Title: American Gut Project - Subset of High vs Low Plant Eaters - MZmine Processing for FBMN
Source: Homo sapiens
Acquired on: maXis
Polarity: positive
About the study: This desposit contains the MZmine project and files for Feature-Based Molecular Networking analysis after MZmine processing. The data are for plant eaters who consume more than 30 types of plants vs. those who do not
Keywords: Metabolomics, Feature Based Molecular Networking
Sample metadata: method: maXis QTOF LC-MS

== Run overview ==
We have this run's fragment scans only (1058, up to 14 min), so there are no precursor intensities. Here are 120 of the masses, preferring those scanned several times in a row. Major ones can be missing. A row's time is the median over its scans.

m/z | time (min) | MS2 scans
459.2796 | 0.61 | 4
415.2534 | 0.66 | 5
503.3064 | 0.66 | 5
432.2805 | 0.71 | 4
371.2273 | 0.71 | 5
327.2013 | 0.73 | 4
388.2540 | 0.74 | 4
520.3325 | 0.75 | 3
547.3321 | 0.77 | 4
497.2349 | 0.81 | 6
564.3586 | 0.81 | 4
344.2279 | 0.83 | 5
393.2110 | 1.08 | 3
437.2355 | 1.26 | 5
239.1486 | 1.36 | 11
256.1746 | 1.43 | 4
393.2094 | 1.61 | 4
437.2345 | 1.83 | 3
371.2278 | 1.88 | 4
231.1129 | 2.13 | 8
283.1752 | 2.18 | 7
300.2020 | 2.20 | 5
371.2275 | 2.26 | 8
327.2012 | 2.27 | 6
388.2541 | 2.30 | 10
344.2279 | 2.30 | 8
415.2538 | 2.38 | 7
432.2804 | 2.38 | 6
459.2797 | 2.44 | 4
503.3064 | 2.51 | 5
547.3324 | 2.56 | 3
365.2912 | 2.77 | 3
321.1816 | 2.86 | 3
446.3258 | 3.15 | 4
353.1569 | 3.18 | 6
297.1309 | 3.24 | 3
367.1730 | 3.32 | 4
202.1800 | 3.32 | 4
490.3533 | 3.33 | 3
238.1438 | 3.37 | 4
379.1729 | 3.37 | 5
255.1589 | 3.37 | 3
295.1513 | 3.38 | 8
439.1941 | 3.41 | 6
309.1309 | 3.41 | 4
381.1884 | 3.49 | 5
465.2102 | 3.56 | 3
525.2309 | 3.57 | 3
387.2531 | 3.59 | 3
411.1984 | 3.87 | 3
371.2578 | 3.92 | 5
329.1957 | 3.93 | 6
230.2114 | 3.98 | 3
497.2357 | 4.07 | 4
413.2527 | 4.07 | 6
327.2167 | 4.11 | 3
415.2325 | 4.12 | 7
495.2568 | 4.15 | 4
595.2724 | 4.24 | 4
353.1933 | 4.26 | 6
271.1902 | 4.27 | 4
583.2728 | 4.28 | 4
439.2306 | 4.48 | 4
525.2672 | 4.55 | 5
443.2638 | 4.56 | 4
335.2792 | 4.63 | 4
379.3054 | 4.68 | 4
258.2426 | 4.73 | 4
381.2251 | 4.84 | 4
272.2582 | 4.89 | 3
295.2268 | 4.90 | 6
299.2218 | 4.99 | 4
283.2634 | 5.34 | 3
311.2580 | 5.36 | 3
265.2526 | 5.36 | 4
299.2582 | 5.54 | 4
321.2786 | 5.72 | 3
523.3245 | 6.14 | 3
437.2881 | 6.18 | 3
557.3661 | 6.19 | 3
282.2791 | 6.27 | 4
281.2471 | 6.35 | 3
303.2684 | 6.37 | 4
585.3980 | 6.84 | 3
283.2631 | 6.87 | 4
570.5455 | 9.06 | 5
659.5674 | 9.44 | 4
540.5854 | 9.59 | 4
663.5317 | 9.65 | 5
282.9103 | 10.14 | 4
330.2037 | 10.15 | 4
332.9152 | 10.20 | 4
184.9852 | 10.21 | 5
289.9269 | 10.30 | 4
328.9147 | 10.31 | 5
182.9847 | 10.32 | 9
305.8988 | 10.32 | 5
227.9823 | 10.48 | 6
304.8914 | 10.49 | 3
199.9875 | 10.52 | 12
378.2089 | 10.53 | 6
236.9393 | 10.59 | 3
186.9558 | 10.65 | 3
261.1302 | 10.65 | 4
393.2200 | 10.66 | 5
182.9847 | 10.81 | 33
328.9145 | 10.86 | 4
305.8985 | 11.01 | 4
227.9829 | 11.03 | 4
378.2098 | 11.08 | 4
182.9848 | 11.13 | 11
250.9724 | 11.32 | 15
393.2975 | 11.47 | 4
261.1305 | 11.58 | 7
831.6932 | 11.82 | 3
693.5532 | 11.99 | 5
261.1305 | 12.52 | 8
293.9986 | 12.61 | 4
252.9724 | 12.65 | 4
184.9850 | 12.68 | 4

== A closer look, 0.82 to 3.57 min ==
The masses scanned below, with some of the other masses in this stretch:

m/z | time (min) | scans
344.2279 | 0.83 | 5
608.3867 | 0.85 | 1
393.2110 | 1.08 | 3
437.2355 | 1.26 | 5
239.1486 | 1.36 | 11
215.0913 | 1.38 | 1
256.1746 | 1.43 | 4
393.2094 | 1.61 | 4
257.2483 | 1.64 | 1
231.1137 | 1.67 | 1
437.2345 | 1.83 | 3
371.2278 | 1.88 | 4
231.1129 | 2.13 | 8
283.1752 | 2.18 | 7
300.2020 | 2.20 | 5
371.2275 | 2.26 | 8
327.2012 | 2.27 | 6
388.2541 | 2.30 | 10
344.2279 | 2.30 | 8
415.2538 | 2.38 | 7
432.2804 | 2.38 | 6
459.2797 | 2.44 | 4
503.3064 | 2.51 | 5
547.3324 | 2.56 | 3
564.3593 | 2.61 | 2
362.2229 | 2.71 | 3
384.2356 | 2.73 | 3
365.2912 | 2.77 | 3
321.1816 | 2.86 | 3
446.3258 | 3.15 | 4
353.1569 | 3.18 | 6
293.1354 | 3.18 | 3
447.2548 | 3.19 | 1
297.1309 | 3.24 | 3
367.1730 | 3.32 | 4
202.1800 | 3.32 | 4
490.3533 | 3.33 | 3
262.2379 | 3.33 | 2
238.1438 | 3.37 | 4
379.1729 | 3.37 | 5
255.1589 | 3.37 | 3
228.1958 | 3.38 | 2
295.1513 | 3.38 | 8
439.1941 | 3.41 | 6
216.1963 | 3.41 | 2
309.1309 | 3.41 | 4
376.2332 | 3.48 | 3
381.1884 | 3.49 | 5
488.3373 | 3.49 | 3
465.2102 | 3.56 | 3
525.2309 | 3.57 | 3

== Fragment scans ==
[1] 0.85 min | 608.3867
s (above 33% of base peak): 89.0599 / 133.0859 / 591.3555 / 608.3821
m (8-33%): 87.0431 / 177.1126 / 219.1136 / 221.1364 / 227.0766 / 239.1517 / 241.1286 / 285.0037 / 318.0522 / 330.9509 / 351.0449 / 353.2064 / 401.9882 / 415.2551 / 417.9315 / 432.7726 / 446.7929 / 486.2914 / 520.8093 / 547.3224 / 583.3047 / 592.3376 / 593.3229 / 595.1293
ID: Likely HO-PEG13-OH, OCCOCCOCCOCCOCCOCCOCCOCCOCCOCCOCCOCCOCCO (C26H54O14, [M+NH4]+).
Annotated peaks:
608.3821 precursor
591.3555 C26H55O14+
221.1364 C10H21O5+ (piece *CCOCCOCCOCCOCCO)
133.0859 C6H13O3+ (piece *CCOCCOCCO)
89.0599 C4H9O2+ (piece *CCOCCO)
87.0431 C4H7O2+
Structure candidates for C26H54O14 [M+NH4]+, most likely first:
HO-PEG13-OH, OCCOCCOCCOCCOCCOCCOCCOCCOCCOCCOCCOCCOCCO, p=84%
not listed, p=16%

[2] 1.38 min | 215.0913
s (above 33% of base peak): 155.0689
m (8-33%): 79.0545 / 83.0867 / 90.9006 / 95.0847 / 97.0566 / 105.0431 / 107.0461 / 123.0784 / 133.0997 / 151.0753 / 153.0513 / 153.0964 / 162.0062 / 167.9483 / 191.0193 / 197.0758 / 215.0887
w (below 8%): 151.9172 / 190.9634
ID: Best ion formula, uncertain: C10H15O5+.

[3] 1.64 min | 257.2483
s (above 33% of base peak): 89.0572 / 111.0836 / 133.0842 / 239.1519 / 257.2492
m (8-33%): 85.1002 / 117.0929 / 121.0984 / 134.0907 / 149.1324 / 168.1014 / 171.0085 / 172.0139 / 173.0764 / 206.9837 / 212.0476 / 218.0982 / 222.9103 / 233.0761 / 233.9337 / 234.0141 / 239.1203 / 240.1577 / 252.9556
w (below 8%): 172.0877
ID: Fragments with one fitting formula: 85.1002 C6H13+.

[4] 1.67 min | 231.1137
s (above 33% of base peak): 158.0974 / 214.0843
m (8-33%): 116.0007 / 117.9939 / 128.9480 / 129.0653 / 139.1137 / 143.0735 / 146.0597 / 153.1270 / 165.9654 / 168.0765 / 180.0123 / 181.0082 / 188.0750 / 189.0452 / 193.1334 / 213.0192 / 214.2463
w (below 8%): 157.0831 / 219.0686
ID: Best ion formula, uncertain: C13H15N2O2+. This scan alone may not settle the call.

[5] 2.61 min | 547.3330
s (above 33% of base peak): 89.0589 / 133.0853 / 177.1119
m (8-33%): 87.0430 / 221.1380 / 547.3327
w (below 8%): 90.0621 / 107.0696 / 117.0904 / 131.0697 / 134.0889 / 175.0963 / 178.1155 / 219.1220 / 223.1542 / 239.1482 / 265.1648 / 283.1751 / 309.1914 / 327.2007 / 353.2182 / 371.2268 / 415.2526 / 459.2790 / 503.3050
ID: Likely dodecaethylene glycol, OCCOCCOCCOCCOCCOCCOCCOCCOCCOCCOCCOCCO (C24H50O13, [M+H]+).
Annotated peaks:
547.3327 precursor
221.1380 C10H21O5+ (piece *CCOCCOCCOCCOCCO)
177.1119 C8H17O4+ (piece *CCOCCOCCOCCO)
175.0963 C8H15O4+
133.0853 C6H13O3+ (piece *CCOCCOCCO)
131.0697 C6H11O3+
89.0589 C4H9O2+ (piece *CCOCCO)
87.0430 C4H7O2+
Structure candidates for C24H50O13 [M+H]+, most likely first:
dodecaethylene glycol, OCCOCCOCCOCCOCCOCCOCCOCCOCCOCCOCCOCCO, p=71%
not listed, p=29%

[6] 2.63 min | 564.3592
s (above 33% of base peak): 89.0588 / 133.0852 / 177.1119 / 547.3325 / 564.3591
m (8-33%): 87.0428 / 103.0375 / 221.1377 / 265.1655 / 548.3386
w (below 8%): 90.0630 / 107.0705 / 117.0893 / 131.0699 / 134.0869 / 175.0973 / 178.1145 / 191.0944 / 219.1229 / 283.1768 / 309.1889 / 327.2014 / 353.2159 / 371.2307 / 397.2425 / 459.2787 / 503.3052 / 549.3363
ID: Comes out with scan 5, and together they fit one molecule, C24H50O13, as [M+H]+ there and [M+NH4]+ here. [M+NH4]+ of C24H50O13: dodecaethylene glycol, OCCOCCOCCOCCOCCOCCOCCOCCOCCOCCOCCOCCO.
Annotated peaks:
564.3591 precursor
503.3052 C22H47O12+ (piece *OCCOCCOCCOCCOCCOCCOCCOCCOCCOCCOCCO)
459.2787 C20H43O11+ (piece *OCCOCCOCCOCCOCCOCCOCCOCCOCCOCCO)
309.1889 C14H29O7+ (piece *CCOCCOCCOCCOCCOCCOCCO)
221.1377 C10H21O5+ (piece *CCOCCOCCOCCOCCO)
177.1119 C8H17O4+ (piece *CCOCCOCCOCCO)
133.0852 C6H13O3+ (piece *CCOCCOCCO)
131.0699 C6H11O3+
89.0588 C4H9O2+ (piece *CCOCCO)
87.0428 C4H7O2+
Structure candidates for C24H50O13 [M+NH4]+, most likely first:
dodecaethylene glycol, OCCOCCOCCOCCOCCOCCOCCOCCOCCOCCOCCOCCO, p=97%
not listed, p=3%

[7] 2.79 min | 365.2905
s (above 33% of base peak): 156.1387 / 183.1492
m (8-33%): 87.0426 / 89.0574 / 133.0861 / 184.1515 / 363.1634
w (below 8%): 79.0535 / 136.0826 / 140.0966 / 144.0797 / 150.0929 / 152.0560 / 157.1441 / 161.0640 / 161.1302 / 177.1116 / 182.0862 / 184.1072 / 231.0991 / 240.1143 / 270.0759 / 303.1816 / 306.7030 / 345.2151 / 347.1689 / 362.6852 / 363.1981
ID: Composition C20H37N4O2+; not identified further. This scan alone may not settle the call.
Annotated peaks:
184.1072 C8H14N3O2+
183.1492 C10H19N2O+
144.0797 C10H10N+
79.0535 C6H7+

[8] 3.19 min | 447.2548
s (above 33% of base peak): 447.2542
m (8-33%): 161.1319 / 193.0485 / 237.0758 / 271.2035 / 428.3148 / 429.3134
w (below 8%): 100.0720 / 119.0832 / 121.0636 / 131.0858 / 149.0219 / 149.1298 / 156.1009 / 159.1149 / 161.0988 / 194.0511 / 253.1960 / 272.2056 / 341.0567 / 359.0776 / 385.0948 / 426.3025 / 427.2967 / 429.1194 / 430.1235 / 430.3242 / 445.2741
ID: Fragments with one fitting formula: 161.1319 C12H17+, 156.1009 C8H14NO2+.

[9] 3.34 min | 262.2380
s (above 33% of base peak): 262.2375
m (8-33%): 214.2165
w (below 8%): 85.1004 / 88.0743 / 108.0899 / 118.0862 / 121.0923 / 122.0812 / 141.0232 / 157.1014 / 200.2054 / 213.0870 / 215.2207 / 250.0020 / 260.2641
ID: Best ion formula, uncertain: C14H32NO3+. This scan alone may not settle the call.
Annotated peaks:
262.2375 precursor
214.2165 C13H28NO+
122.0812 C4H12NO3+
88.0743 C4H10NO+
85.1004 C6H13+

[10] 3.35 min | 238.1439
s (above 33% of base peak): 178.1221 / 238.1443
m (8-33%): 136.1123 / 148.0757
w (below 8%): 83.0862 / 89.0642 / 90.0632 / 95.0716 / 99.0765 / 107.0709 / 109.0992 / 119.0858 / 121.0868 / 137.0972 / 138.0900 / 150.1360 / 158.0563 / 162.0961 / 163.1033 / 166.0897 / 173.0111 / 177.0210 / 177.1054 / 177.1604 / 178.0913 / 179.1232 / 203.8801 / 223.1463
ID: Candidate ion formulas, none certain: C13H20NO3+, score 0.09. Mass differences fit C2H4O2 to 178.1221.

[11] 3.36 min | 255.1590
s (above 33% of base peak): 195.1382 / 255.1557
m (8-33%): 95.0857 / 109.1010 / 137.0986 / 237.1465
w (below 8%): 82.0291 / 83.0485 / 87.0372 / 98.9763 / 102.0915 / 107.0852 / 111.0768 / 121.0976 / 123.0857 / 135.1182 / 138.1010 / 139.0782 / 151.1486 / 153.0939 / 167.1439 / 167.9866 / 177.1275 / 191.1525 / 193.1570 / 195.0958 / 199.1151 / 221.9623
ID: Best ion formula, uncertain: C14H23O4+. This scan alone may not settle the call.

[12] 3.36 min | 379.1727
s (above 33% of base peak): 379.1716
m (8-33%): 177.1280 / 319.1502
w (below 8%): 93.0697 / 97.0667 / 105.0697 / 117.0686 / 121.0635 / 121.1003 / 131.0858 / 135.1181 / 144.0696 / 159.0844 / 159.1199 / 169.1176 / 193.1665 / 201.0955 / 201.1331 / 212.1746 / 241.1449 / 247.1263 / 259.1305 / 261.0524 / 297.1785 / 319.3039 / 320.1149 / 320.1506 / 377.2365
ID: Best ion formula, uncertain: C18H28NaO7+.

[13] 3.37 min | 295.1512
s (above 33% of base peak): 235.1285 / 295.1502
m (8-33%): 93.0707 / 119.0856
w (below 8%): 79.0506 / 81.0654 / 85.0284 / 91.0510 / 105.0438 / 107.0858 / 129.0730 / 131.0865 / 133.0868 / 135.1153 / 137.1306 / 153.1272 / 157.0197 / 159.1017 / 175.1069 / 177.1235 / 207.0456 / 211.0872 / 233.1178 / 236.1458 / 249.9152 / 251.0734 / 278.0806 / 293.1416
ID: Best ion formula, uncertain: C14H24NaO5+.
Annotated peaks:
295.1502 precursor
235.1285 C12H20NaO3+
177.1235 C10H18NaO+
159.1017 C8H15O3+
153.1272 C10H17O+
135.1153 C10H15+
119.0856 C9H11+
107.0858 C8H11+
85.0284 C4H5O2+
Structure candidates for C14H24O5 [M+Na]+, most likely first:
CC(=O)OC1CC(C(C)(C)O)C(OC(C)=O)CC1C, p=14%
CCC(OC(C)=O)C(C)C1CCC(C(C)C(=O)O)O1 (in silico), p=3%
not listed, p=83%

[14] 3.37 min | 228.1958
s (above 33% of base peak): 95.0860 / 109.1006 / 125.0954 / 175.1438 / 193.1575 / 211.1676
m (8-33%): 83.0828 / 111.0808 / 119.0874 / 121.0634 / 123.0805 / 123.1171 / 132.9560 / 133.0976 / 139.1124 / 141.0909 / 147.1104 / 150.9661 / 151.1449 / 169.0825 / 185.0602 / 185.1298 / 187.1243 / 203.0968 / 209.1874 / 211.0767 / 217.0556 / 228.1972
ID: Composition C13H26NO2+; not identified further. This scan alone may not settle the call.
Annotated peaks:
228.1972 precursor
211.1676 C13H23O2+
193.1575 C13H21O+
141.0909 C8H13O2+
125.0954 C8H13O+
123.1171 C9H15+
123.0805 C8H11O+
121.0634 C8H9O+
111.0808 C7H11O+
109.1006 C8H13+
95.0860 C7H11+

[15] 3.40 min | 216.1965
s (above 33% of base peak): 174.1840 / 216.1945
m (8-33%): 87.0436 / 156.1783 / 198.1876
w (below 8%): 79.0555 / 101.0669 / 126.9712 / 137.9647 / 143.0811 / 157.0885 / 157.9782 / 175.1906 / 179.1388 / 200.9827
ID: Best ion formula, uncertain: C12H26NO2+. This scan alone may not settle the call.
Annotated peaks:
216.1945 precursor
174.1840 C10H24NO+
87.0436 C4H7O2+
Structure candidates for C12H25NO2 [M+H]+, most likely first:
CC(=O)NCCCCCCCCCCO (in silico), p=9%
CCCCCCCCN(CCO)C(C)=O (in silico), p=3%
not listed, p=88%

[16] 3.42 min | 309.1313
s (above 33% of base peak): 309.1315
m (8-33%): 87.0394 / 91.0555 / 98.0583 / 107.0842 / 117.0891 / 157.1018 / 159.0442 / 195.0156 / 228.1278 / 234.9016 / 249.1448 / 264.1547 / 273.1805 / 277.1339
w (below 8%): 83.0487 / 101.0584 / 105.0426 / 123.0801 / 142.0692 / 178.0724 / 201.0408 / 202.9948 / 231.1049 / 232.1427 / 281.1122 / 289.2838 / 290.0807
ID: Fragments with one fitting formula: 123.0801 C8H11O+, 83.0487 C5H7O+.

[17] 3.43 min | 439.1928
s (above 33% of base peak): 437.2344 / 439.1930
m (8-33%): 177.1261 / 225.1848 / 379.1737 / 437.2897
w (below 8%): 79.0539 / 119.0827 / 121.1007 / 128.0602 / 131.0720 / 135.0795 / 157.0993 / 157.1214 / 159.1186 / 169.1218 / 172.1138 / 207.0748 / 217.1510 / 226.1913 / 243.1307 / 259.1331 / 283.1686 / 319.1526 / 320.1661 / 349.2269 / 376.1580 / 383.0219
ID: Best ion formula, uncertain: C20H32NaO9+.
Annotated peaks:
439.1930 precursor
379.1737 C20H27O7+
319.1526 C18H23O5+
283.1686 C19H23O2+
225.1848 C14H25O2+
177.1261 C12H17O+
169.1218 C10H17O2+
157.1214 C9H17O2+
135.0795 C9H11O+
121.1007 C9H13+
79.0539 C6H7+

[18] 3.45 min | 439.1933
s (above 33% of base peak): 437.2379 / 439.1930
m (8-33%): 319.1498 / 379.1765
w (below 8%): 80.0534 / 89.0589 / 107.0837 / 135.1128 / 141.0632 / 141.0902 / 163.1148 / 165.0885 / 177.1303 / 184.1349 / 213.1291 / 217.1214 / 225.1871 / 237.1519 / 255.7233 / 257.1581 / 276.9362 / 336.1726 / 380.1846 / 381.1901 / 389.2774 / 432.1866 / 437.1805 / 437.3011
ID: Best ion formula, uncertain: C20H32NaO9+. This scan alone may not settle the call.

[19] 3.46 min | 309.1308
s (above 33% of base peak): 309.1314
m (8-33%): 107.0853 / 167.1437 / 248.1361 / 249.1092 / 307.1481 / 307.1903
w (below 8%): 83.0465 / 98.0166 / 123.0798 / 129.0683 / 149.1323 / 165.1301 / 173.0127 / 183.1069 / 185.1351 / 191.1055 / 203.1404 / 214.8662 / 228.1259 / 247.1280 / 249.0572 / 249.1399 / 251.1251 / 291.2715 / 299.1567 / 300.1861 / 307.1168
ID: Mass differences fit C2H4O2 to 249.1092, C6H12O6 to 129.0683. Fragments with one fitting formula: 149.1323 C11H17+, 123.0798 C8H11O+, 107.0853 C8H11+.

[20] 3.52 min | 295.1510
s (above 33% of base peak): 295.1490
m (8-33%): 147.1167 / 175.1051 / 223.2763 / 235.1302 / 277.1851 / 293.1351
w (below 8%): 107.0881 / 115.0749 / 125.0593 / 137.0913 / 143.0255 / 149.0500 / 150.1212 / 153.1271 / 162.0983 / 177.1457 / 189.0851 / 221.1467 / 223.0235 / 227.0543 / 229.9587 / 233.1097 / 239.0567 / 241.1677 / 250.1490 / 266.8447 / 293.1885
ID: Best ion formula, uncertain: C14H24NaO5+. This scan alone may not settle the call.

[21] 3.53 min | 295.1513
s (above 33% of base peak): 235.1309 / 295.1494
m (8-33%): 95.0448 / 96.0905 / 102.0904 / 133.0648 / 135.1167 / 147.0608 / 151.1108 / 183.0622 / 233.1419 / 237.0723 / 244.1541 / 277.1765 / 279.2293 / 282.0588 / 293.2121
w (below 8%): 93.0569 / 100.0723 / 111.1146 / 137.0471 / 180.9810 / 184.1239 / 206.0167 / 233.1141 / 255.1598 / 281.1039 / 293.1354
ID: Best ion formula, uncertain: C14H24NaO5+. This scan alone may not settle the call.

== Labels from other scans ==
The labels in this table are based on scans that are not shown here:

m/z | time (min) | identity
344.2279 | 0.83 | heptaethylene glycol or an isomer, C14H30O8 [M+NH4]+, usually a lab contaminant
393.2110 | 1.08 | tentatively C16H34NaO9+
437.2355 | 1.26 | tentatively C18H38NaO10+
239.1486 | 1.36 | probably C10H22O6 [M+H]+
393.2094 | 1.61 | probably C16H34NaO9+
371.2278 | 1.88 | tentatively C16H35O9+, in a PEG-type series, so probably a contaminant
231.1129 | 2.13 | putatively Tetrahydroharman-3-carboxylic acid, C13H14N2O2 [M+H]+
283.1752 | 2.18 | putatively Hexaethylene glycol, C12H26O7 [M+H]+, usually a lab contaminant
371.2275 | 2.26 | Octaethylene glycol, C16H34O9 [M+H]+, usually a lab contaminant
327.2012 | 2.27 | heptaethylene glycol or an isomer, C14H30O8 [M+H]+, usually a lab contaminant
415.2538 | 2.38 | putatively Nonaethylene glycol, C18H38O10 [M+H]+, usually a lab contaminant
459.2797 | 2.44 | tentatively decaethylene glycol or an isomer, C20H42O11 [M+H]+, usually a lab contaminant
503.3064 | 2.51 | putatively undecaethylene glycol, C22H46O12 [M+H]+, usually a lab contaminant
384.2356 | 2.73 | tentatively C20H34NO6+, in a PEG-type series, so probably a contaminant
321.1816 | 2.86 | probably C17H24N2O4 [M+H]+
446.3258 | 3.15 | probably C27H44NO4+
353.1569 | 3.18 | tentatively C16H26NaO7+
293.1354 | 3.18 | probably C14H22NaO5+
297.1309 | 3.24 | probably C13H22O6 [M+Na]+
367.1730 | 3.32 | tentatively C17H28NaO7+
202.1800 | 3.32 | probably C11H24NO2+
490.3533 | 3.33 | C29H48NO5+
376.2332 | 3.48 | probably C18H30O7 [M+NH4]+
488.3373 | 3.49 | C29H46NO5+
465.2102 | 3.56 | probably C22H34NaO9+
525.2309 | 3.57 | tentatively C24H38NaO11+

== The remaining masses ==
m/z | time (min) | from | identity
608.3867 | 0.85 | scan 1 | likely HO-PEG13-OH, C26H54O14 [M+NH4]+, usually a lab contaminant
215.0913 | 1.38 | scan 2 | tentatively C10H15O5+
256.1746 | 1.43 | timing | probably [M+NH4]+ of the molecule that gives 239.1486 (C10H22O6)
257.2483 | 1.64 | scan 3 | not assigned
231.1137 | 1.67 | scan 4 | tentatively C13H15N2O2+
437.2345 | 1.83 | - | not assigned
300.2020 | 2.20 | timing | probably [M+NH4]+ of the molecule that gives 283.1752 (putatively Hexaethylene glycol), usually a lab contaminant
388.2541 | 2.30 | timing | probably [M+NH4]+ of the molecule that gives 371.2275 (Octaethylene glycol), usually a lab contaminant
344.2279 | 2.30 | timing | probably [M+NH4]+ of the molecule that gives 327.2012 (heptaethylene glycol or an isomer), usually a lab contaminant
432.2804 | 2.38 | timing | probably [M+NH4]+ of the molecule that gives 415.2538 (putatively Nonaethylene glycol), usually a lab contaminant
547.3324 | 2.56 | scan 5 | likely dodecaethylene glycol, C24H50O13 [M+H]+, usually a lab contaminant
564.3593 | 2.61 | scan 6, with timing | probably [M+NH4]+ of the molecule that gives 547.3324 (likely dodecaethylene glycol), usually a lab contaminant
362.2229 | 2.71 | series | probably a PEG-type polymer or detergent, in a series 44.026 Da apart in neutral mass
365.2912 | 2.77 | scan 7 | probably C20H37N4O2+
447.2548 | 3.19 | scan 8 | not assigned
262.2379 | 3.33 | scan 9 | tentatively C14H32NO3+
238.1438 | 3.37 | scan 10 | not assigned
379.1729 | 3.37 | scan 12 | tentatively C18H28NaO7+
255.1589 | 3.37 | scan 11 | tentatively C14H23O4+
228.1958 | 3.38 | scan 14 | probably C13H26NO2+
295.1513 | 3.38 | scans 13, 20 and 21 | tentatively C14H24NaO5+
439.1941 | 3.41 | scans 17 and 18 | tentatively C20H32NaO9+
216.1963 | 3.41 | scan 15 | tentatively C12H26NO2+
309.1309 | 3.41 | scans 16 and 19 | not assigned
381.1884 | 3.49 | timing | probably [M+Na]+ of the molecule that gives 376.2332 (C18H30O7)

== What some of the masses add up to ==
- At 1.36 min, 2 masses probably come from one molecule, C10H22O6: 239.1486 [M+H]+ and 256.1746 [M+NH4]+.
- At 2.18 min, 2 masses probably come from one molecule, putatively Hexaethylene glycol (C12H26O7), usually a lab contaminant: 283.1752 [M+H]+ and 300.2020 [M+NH4]+.
- At 2.26 min, 2 masses probably come from one molecule, Octaethylene glycol (C16H34O9), usually a lab contaminant: 371.2275 [M+H]+ and 388.2541 [M+NH4]+.
- At 2.27 min, 2 masses probably come from one molecule, heptaethylene glycol or an isomer (C14H30O8), usually a lab contaminant: 327.2012 [M+H]+ and 344.2279 [M+NH4]+.
- At 2.38 min, 2 masses probably come from one molecule, putatively Nonaethylene glycol (C18H38O10), usually a lab contaminant: 415.2538 [M+H]+ and 432.2804 [M+NH4]+.
- At 2.56 min, 2 masses probably come from one molecule, likely dodecaethylene glycol (C24H50O13), usually a lab contaminant: 547.3324 [M+H]+ and 564.3593 [M+NH4]+.
- At 3.48 min, 2 masses probably come from one molecule, C18H30O7: 376.2332 [M+NH4]+ and 381.1884 [M+Na]+.